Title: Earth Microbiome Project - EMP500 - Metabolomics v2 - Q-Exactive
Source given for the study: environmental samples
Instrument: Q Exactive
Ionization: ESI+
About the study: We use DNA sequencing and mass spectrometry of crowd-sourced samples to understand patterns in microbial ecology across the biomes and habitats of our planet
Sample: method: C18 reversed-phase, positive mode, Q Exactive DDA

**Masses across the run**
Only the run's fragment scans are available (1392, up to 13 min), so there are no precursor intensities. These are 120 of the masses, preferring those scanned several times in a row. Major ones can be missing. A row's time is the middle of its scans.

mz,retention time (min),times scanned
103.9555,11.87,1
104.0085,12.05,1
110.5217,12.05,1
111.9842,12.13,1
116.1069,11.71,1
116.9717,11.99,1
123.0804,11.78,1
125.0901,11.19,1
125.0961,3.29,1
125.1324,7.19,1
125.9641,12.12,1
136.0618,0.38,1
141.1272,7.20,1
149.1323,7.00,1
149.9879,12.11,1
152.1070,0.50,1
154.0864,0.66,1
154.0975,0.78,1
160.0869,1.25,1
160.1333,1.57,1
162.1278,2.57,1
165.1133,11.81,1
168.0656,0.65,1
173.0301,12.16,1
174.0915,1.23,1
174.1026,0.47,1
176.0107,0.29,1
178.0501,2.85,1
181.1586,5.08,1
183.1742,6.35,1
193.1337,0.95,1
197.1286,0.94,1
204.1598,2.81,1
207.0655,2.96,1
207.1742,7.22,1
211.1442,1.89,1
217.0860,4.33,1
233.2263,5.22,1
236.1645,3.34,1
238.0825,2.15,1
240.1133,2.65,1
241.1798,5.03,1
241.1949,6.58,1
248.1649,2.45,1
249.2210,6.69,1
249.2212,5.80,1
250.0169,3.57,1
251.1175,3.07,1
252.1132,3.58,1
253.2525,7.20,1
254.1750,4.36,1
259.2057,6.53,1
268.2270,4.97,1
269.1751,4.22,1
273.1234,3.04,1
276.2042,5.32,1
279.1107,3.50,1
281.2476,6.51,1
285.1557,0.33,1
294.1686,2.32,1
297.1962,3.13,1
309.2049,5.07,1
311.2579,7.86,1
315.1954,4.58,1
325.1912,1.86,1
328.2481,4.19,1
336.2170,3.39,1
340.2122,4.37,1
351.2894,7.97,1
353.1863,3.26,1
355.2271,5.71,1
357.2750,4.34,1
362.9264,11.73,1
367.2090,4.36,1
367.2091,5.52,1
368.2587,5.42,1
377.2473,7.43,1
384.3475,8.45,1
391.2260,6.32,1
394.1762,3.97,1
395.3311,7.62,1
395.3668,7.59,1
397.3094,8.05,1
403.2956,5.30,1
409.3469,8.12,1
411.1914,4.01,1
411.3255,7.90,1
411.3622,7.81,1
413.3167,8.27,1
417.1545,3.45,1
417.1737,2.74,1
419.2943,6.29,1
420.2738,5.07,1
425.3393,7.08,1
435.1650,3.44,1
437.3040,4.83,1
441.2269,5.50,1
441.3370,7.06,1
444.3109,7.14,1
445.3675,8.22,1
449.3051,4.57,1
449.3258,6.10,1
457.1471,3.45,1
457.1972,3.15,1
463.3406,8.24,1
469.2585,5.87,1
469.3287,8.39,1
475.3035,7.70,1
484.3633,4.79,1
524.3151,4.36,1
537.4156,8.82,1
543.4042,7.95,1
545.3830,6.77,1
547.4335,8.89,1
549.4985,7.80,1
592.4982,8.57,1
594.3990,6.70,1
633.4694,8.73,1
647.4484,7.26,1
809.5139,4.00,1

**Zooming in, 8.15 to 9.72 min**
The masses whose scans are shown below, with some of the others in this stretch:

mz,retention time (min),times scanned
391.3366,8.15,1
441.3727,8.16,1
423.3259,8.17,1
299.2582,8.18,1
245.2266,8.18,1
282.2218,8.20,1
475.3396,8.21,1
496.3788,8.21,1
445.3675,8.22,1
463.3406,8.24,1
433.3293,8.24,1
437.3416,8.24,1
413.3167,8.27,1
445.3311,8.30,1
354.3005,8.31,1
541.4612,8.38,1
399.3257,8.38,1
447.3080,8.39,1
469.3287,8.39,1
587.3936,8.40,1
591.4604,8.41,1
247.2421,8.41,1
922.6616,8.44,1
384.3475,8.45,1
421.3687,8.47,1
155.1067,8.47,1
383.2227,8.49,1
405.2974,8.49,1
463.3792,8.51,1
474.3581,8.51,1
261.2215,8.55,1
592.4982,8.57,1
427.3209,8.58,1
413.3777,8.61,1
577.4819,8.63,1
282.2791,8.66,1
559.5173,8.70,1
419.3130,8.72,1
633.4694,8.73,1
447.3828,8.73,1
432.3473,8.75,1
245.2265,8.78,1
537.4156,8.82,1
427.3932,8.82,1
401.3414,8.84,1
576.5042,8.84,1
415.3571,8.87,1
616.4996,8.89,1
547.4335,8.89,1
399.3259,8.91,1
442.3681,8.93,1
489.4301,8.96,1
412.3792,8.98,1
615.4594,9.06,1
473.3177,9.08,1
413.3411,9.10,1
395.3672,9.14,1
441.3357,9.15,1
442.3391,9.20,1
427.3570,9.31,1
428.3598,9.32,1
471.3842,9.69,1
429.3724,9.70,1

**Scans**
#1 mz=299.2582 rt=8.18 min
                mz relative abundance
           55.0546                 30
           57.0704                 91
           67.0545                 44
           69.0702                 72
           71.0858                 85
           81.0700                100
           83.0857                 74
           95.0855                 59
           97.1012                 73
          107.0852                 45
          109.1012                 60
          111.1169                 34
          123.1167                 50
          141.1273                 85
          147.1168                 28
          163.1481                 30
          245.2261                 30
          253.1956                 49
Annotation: Ion formula C18H35O3+; adduct and structure open. Likely class: Fatty Acyls.
Peaks:
  55.0546 = C4H7+
  57.0704 = C4H9+
  67.0545 = C5H7+
  69.0702 = C5H9+
  71.0858 = C5H11+
  81.0700 = C6H9+
  83.0857 = C6H11+
  95.0855 = C7H11+
  97.1012 = C7H13+
  107.0852 = C8H11+
  109.1012 = C8H13+ loss of C10H22O3
  111.1169 = C8H15+ loss of C10H20O3
  123.1167 = C9H15+ loss of C9H20O3
  141.1273 = C9H17O+ loss of C9H18O2
  147.1168 = C11H15+
  163.1481 = C12H19+
  245.2261 = C18H29+ loss of 3 H2O

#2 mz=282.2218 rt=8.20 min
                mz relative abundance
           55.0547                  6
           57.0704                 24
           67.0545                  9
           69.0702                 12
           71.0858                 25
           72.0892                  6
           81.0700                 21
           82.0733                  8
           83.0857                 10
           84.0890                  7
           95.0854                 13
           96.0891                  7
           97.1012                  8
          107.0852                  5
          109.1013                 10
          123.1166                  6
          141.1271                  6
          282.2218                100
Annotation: Ion formula C20H28N+; adduct and structure open.
Peaks:
  55.0547 = C4H7+
  57.0704 = C4H9+
  67.0545 = C5H7+
  69.0702 = C5H9+
  71.0858 = C5H11+
  81.0700 = C6H9+
  83.0857 = C6H11+ loss of C14H17N
  95.0854 = C7H11+ loss of C13H17N
  97.1012 = C7H13+ loss of C13H15N
  107.0852 = C8H11+ loss of C12H17N
  109.1013 = C8H13+ loss of C12H15N
  123.1166 = C9H15+ loss of C11H13N
  282.2218 = precursor

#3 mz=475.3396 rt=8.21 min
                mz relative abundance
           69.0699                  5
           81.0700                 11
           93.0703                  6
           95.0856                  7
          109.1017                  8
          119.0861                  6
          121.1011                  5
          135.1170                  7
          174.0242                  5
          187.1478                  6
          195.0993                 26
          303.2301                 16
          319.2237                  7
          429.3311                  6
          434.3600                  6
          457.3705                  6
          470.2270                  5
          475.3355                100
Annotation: Low-mass fragments fit 135.1170 C10H15+, 95.0856 C7H11+, 93.0703 C7H9+, 81.0700 C6H9+, 69.0699 C5H9+. Ranked ion formulas (unconfirmed): C27H48NaO5+ 0.12.

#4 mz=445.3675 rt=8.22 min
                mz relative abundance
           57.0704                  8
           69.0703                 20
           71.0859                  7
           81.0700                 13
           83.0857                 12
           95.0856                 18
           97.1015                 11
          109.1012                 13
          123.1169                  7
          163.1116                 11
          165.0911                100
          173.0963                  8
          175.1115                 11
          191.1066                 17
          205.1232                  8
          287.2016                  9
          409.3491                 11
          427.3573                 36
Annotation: Ion formula C29H49O3+; adduct and structure open. Likely class: Prenol lipids.
Peaks:
  57.0704 = C4H9+
  69.0703 = C5H9+
  71.0859 = C5H11+
  81.0700 = C6H9+
  83.0857 = C6H11+
  95.0856 = C7H11+
  97.1015 = C7H13+
  109.1012 = C8H13+
  123.1169 = C9H15+
  163.1116 = C11H15O+
  165.0911 = C10H13O2+
  173.0963 = C12H13O+
  175.1115 = C12H15O+
  191.1066 = C12H15O2+
  205.1232 = C13H17O2+
  427.3573 = C29H47O2+ loss of H2O

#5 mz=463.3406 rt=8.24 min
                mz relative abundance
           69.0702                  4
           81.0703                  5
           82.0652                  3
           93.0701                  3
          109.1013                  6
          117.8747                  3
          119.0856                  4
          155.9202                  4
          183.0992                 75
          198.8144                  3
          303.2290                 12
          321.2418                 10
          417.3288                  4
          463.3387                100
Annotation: Low-mass fragments fit 119.0856 C9H11+, 109.1013 C8H13+, 81.0703 C6H9+.

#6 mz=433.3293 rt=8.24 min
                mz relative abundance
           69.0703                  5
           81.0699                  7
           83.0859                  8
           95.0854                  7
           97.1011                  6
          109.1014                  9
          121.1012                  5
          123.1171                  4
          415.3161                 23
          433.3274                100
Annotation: Low-mass fragments fit 123.1171 C9H15+, 109.1014 C8H13+, 97.1011 C7H13+, 95.0854 C7H11+, 83.0859 C6H11+, 81.0699 C6H9+, 69.0703 C5H9+.

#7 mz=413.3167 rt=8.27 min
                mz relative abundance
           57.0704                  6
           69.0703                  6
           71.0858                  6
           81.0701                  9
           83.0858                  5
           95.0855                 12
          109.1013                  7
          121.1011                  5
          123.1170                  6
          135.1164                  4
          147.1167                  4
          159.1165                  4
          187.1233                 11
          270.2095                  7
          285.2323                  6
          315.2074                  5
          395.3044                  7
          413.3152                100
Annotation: C26H41N2O2+ fits the precursor's mass; [M+H]+ of C26H40N2O2. Structure not assigned.
Peaks:
  57.0704 = C4H9+
  69.0703 = C5H9+
  71.0858 = C5H11+
  81.0701 = C6H9+
  83.0858 = C6H11+
  95.0855 = C7H11+
  109.1013 = C8H13+
  123.1170 = C9H15+
  135.1164 = C10H15+
  147.1167 = C11H15+
  159.1165 = C12H15+
  187.1233 = C12H15N2+
  270.2095 = C18H26N2+•
  285.2323 = C19H29N2+ loss of C7H12O2
  315.2074 = C19H27N2O2+ loss of C7H14
  395.3044 = C26H39N2O+ loss of H2O
  413.3152 = precursor

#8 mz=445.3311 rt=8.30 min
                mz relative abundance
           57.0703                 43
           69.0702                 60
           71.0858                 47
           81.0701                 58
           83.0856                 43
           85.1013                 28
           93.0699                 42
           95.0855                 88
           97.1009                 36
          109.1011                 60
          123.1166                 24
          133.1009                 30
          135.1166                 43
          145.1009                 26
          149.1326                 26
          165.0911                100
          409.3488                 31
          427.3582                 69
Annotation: Ion formula C28H45O4+; adduct and structure open.
Peaks:
  57.0703 = C4H9+
  69.0702 = C5H9+
  71.0858 = C5H11+
  81.0701 = C6H9+
  83.0856 = C6H11+
  85.1013 = C6H13+
  93.0699 = C7H9+
  95.0855 = C7H11+
  97.1009 = C7H13+
  109.1011 = C8H13+
  123.1166 = C9H15+
  133.1009 = C10H13+
  135.1166 = C10H15+
  145.1009 = C11H13+
  149.1326 = C11H17+
  165.0911 = C10H13O2+

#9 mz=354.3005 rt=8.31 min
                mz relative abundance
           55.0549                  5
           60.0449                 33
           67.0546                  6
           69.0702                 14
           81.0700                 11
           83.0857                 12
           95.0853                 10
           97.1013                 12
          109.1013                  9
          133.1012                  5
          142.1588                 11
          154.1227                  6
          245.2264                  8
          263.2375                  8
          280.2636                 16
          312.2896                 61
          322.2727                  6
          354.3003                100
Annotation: Ion formula C21H40NO3+; adduct and structure open. Likely class: Fatty Acyls.
Peaks:
  55.0549 = C4H7+
  60.0449 = C2H6NO+
  67.0546 = C5H7+
  69.0702 = C5H9+
  81.0700 = C6H9+
  83.0857 = C6H11+
  95.0853 = C7H11+
  97.1013 = C7H13+
  109.1013 = C8H13+
  133.1012 = C10H13+
  142.1588 = C9H20N+
  154.1227 = C9H16NO+
  245.2264 = C18H29+
  263.2375 = C18H31O+ loss of C3H9NO2
  280.2636 = C18H34NO+ loss of C3H6O2
  312.2896 = C19H38NO2+ loss of C2H2O
  354.3003 = precursor

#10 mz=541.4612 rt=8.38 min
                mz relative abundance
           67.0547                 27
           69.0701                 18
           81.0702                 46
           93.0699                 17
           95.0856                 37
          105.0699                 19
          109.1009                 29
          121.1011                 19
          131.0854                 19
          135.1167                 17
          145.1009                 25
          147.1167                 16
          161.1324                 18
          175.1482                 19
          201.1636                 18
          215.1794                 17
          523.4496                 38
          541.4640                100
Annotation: Ion formula C36H61O3+; adduct and structure open.
Peaks:
  67.0547 = C5H7+
  69.0701 = C5H9+
  81.0702 = C6H9+
  93.0699 = C7H9+
  95.0856 = C7H11+
  105.0699 = C8H9+
  109.1009 = C8H13+
  131.0854 = C10H11+
  135.1167 = C10H15+
  145.1009 = C11H13+
  147.1167 = C11H15+
  161.1324 = C12H17+
  175.1482 = C13H19+
  201.1636 = C15H21+
  215.1794 = C16H23+
  523.4496 = C36H59O2+ loss of H2O
  541.4640 = precursor

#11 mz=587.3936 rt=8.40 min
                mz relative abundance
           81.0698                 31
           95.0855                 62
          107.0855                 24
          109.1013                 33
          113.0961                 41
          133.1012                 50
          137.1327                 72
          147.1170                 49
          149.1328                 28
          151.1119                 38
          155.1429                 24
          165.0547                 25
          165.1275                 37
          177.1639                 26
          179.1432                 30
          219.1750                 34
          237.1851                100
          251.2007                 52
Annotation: Ion formula C35H55O7+; adduct and structure open.
Peaks:
  81.0698 = C6H9+
  95.0855 = C7H11+
  107.0855 = C8H11+
  109.1013 = C8H13+
  113.0961 = C7H13O+
  133.1012 = C10H13+
  137.1327 = C10H17+
  147.1170 = C11H15+
  149.1328 = C11H17+
  151.1119 = C10H15O+
  155.1429 = C10H19O+
  165.0547 = C9H9O3+
  165.1275 = C11H17O+
  177.1639 = C13H21+
  179.1432 = C12H19O+
  219.1750 = C15H23O+
  237.1851 = C15H25O2+
  251.2007 = C16H27O2+

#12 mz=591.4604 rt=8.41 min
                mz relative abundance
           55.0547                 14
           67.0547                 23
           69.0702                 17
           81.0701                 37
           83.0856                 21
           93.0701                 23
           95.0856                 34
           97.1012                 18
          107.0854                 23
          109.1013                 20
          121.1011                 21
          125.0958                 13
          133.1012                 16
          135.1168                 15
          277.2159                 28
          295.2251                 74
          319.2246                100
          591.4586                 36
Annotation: Low-mass fragments fit 135.1168 C10H15+, 133.1012 C10H13+, 125.0958 C8H13O+, 109.1013 C8H13+, 107.0854 C8H11+, 97.1012 C7H13+, 95.0856 C7H11+, 93.0701 C7H9+, 83.0856 C6H11+, 81.0701 C6H9+, 69.0702 C5H9+, 67.0547 C5H7+, 55.0547 C4H7+.

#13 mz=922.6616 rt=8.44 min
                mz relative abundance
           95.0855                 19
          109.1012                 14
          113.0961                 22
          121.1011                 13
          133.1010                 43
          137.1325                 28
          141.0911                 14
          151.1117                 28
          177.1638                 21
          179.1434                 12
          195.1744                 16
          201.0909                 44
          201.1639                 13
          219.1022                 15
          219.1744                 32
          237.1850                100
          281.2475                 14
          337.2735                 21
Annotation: Low-mass fragments fit 151.1117 C10H15O+, 141.0911 C8H13O2+, 137.1325 C10H17+, 133.1010 C10H13+, 113.0961 C7H13O+, 109.1012 C8H13+, 95.0855 C7H11+.

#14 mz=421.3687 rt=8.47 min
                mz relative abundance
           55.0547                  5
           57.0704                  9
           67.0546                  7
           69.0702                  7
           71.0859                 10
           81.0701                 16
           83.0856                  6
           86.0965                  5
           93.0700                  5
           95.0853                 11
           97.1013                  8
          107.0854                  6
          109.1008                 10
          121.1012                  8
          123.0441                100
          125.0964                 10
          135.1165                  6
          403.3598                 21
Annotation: Tentative composition C27H49O3+.
Peaks:
  55.0547 = C4H7+
  57.0704 = C4H9+
  67.0546 = C5H7+
  69.0702 = C5H9+
  71.0859 = C5H11+
  81.0701 = C6H9+
  83.0856 = C6H11+
  93.0700 = C7H9+
  95.0853 = C7H11+
  97.1013 = C7H13+
  107.0854 = C8H11+
  109.1008 = C8H13+
  123.0441 = C7H7O2+
  125.0964 = C8H13O+
  135.1165 = C10H15+
Candidates for C27H48O3 [M+H]+, with the chance of each:
  Cholestane-3,5,6-triol, CC(C)CCCC(C)C1CCC2C3CC(O)C4(O)CC(O)CCC4(C)C3CCC12C, p=46%
  something else, p=54%

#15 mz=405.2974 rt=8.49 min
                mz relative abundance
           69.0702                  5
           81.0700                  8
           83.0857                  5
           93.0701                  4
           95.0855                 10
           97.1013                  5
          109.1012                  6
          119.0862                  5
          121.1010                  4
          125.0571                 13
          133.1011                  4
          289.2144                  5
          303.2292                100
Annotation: Ion formula C23H42NaO4+; adduct and structure open. This ion alone may not settle the call.
Peaks:
  69.0702 = C5H9+
  81.0700 = C6H9+
  83.0857 = C6H11+
  93.0701 = C7H9+
  95.0855 = C7H11+
  97.1013 = C7H13+
  109.1012 = C8H13+
  119.0862 = C9H11+
  125.0571 = C5H10NaO2+
  133.1011 = C10H13+
  289.2144 = C17H30NaO2+ loss of C6H12O2
  303.2292 = C18H32NaO2+ loss of C5H10O2

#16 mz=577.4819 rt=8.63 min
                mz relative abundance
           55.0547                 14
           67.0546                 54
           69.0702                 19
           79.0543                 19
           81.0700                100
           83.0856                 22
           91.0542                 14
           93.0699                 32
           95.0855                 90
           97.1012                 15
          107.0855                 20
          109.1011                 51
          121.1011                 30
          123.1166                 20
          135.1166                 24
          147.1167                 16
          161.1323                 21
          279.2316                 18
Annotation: Tentative composition C36H65O5+. This ion alone may not settle the call.
Peaks:
  55.0547 = C4H7+
  67.0546 = C5H7+
  69.0702 = C5H9+
  79.0543 = C6H7+
  81.0700 = C6H9+
  83.0856 = C6H11+
  91.0542 = C7H7+
  93.0699 = C7H9+
  95.0855 = C7H11+
  97.1012 = C7H13+
  107.0855 = C8H11+
  109.1011 = C8H13+
  123.1166 = C9H15+
  135.1166 = C10H15+
  147.1167 = C11H15+
  161.1323 = C12H17+
  279.2316 = C18H31O2+

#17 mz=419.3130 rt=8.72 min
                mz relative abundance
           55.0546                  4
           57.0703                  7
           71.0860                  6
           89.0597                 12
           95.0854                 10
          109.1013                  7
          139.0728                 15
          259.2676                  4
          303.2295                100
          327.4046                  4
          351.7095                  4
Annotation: Ion C24H44NaO4+, likely [M+Na]+ of C24H44O4; structure open. Likely class: Fatty Acyls.
Peaks:
  55.0546 = C4H7+
  57.0703 = C4H9+
  71.0860 = C5H11+
  95.0854 = C7H11+
  109.1013 = C8H13+
  139.0728 = C6H12NaO2+
  303.2295 = C18H32NaO2+ loss of C6H12O2
Candidates for C24H44O4 [M+Na]+, with the chance of each:
  8-hexanoyloxyoctadec-9-enoic acid, CCCCCCCCC=CC(CCCCCCC(=O)O)OC(=O)CCCCC, p=48%
  12-hexanoyloxyoctadec-9-enoic acid, CCCCCCC(CC=CCCCCCCCC(=O)O)OC(=O)CCCCC, p=5%
  CCCCCCCC(CC1OC(=O)C1CCCCCC)OC(=O)CCC(C)C, p=5%
  something else, p=42%

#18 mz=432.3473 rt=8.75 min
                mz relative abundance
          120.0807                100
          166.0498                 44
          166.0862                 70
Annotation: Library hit: C(=O)(CCCCCCCCCCCCCCCCC)NC(Cc1ccccc1)C(=O)O; C27H45NO3; [M+H]+. Chain isomers are possible.
Peaks:
  120.0807 = C8H10N+
  166.0498 = C8H8NO3+
  166.0862 = C9H12NO2+

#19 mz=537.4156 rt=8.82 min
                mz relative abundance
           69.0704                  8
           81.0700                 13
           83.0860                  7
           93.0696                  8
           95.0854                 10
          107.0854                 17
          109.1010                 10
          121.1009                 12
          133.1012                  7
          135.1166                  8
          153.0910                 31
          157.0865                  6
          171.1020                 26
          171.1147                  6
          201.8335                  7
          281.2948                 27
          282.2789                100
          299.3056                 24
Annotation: Low-mass fragments fit 171.1020 C9H15O3+, 153.0910 C9H13O2+, 135.1166 C10H15+, 133.1012 C10H13+, 109.1010 C8H13+, 107.0854 C8H11+, 95.0854 C7H11+, 93.0696 C7H9+, 83.0860 C6H11+, 81.0700 C6H9+.

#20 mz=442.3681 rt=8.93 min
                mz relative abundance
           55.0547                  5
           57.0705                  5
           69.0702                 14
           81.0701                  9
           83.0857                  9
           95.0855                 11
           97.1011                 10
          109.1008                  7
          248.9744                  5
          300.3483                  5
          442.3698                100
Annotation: Tentative composition C29H48NO2+.
Peaks:
  55.0547 = C4H7+
  57.0705 = C4H9+
  69.0702 = C5H9+
  81.0701 = C6H9+
  83.0857 = C6H11+
  95.0855 = C7H11+
  97.1011 = C7H13+
  109.1008 = C8H13+
  442.3698 = precursor

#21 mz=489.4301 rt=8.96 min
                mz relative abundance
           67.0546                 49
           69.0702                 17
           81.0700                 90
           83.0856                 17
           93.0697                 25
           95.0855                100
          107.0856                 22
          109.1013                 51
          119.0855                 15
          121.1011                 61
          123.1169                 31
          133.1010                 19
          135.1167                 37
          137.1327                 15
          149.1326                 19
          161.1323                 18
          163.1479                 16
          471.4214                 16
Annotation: Ion formula C32H57O3+; adduct and structure open.
Peaks:
  67.0546 = C5H7+
  69.0702 = C5H9+
  81.0700 = C6H9+
  83.0856 = C6H11+
  93.0697 = C7H9+
  95.0855 = C7H11+
  107.0856 = C8H11+
  109.1013 = C8H13+
  119.0855 = C9H11+
  123.1169 = C9H15+
  133.1010 = C10H13+
  135.1167 = C10H15+
  137.1327 = C10H17+
  149.1326 = C11H17+
  161.1323 = C12H17+
  163.1479 = C12H19+

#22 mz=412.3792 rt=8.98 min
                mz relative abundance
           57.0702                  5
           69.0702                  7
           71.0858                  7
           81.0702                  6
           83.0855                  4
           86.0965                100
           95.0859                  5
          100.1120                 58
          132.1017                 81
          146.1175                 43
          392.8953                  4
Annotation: Level 3: related to FA 19:1 amide of leucine, with +H2 (+2.0157 Da). (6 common, 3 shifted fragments) Ion C25H50NO3+, neutral C25H49NO3. The scaffold is a hypothesis.
Peaks:
  57.0702 = C4H9+
  69.0702 = C5H9+
  71.0858 = C5H11+
  81.0702 = C6H9+
  83.0855 = C6H11+
  86.0965 = C5H12N+
  95.0859 = C7H11+
  132.1017 = C6H14NO2+

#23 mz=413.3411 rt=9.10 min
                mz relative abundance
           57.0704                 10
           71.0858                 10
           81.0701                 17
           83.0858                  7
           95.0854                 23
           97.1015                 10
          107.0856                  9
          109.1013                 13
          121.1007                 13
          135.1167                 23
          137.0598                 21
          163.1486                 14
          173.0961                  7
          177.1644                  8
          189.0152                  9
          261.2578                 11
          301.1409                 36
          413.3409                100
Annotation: Ion formula C28H45O2+; adduct and structure open. Likely class: Steroids and steroid derivatives.
Peaks:
  57.0704 = C4H9+
  71.0858 = C5H11+
  81.0701 = C6H9+
  83.0858 = C6H11+
  95.0854 = C7H11+
  97.1015 = C7H13+
  107.0856 = C8H11+
  109.1013 = C8H13+
  135.1167 = C10H15+
  137.0598 = C8H9O2+
  163.1486 = C12H19+
  173.0961 = C12H13O+
  177.1644 = C13H21+
  261.2578 = C19H33+ loss of C9H12O2
  413.3409 = precursor

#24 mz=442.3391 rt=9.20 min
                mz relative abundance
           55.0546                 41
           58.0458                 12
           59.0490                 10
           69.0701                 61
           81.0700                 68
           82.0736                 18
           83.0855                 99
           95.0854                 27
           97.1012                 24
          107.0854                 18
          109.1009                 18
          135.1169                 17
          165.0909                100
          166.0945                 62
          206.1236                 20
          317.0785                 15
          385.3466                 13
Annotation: Ion C29H45O3+, likely [M+H]+ of C29H44O3; structure open. Likely class: Prenol lipids. What was isolated is the M+1 isotope of that ion.

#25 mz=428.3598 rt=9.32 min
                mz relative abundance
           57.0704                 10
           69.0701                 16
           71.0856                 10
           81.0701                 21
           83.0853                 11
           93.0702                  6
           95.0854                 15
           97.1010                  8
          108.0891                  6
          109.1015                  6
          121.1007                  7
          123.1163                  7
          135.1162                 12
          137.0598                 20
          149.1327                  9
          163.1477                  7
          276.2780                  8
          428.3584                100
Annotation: Ion C29H47O2+, likely [M+H]+ of C29H46O2; structure open. What was isolated is the M+1 isotope of that ion.

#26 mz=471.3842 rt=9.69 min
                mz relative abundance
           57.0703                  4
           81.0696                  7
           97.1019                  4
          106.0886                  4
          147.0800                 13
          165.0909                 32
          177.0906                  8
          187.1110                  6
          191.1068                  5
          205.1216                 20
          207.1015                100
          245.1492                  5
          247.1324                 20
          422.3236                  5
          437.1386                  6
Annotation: Ion C31H51O3+, likely [M+H]+ of C31H50O3; structure open. Likely class: Prenol lipids.
Peaks:
  57.0703 = C4H9+
  81.0696 = C6H9+
  97.1019 = C7H13+
  147.0800 = C10H11O+
  165.0909 = C10H13O2+
  177.0906 = C11H13O2+
  187.1110 = C13H15O+
  191.1068 = C12H15O2+
  205.1216 = C13H17O2+
  207.1015 = C12H15O3+
  247.1324 = C15H19O3+
Candidates for C31H50O3 [M+H]+, with the chance of each:
  CCCCCCCCCCCCCC=CCC1(C)CCc2c(C)c(OC(C)=O)c(C)c(C)c2O1, p=10%
  CC(=O)Oc1c(C)c(C)c2c(c1C)CCC(C)(C=CCC(C)CCCC(C)CCCC(C)C)O2 (in silico), p=8%
  something else, p=82%

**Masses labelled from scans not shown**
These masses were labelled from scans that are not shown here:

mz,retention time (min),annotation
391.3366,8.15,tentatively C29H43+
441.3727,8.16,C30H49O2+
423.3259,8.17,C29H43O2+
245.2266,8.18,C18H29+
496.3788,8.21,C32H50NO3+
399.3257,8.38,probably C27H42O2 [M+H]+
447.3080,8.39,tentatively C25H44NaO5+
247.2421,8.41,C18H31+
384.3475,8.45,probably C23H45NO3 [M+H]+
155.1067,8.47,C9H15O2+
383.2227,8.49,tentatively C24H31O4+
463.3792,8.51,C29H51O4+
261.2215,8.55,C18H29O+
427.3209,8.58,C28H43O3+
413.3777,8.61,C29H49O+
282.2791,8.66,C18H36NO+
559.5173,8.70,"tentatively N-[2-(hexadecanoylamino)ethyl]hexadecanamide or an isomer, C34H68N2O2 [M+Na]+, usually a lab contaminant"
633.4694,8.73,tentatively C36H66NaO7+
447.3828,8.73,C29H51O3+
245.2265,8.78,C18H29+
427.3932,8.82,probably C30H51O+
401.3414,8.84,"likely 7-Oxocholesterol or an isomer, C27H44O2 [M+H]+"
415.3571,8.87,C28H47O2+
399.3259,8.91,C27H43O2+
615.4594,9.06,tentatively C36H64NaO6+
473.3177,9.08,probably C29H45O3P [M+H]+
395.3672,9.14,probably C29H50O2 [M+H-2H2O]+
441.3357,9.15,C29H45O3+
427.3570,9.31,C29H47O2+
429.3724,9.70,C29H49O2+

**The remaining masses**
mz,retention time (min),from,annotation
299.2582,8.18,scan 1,C18H35O3+
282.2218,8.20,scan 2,C20H28N+
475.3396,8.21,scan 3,unassigned
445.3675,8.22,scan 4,C29H49O3+
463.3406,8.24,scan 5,unassigned
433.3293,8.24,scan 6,unassigned
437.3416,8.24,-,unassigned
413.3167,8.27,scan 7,probably C26H40N2O2 [M+H]+
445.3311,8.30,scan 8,C28H45O4+
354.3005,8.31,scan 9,C21H40NO3+
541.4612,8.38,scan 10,C36H61O3+
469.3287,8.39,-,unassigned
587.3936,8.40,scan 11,C35H55O7+
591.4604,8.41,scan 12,unassigned
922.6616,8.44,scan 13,unassigned
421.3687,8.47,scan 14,tentatively C27H49O3+
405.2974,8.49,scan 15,probably C23H42NaO4+
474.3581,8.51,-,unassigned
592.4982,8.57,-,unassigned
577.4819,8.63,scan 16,tentatively C36H65O5+
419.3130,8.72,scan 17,probably C24H44O4 [M+Na]+
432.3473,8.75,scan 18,"putatively CCCCCCCCCCCCCCCCCC(=O)NC(Cc1ccccc1)C(=O)O or an isomer, C27H45NO3 [M+H]+"
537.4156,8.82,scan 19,unassigned
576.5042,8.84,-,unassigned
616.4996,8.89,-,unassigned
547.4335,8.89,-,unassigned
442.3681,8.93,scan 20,tentatively C29H48NO2+
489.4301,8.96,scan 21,C32H57O3+
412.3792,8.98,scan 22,C25H50NO3+
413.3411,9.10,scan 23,C28H45O2+
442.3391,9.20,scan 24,perhaps an isotope peak of C29H45O3+
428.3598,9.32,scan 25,perhaps an isotope peak of C29H47O2+
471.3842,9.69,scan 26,probably C31H50O3 [M+H]+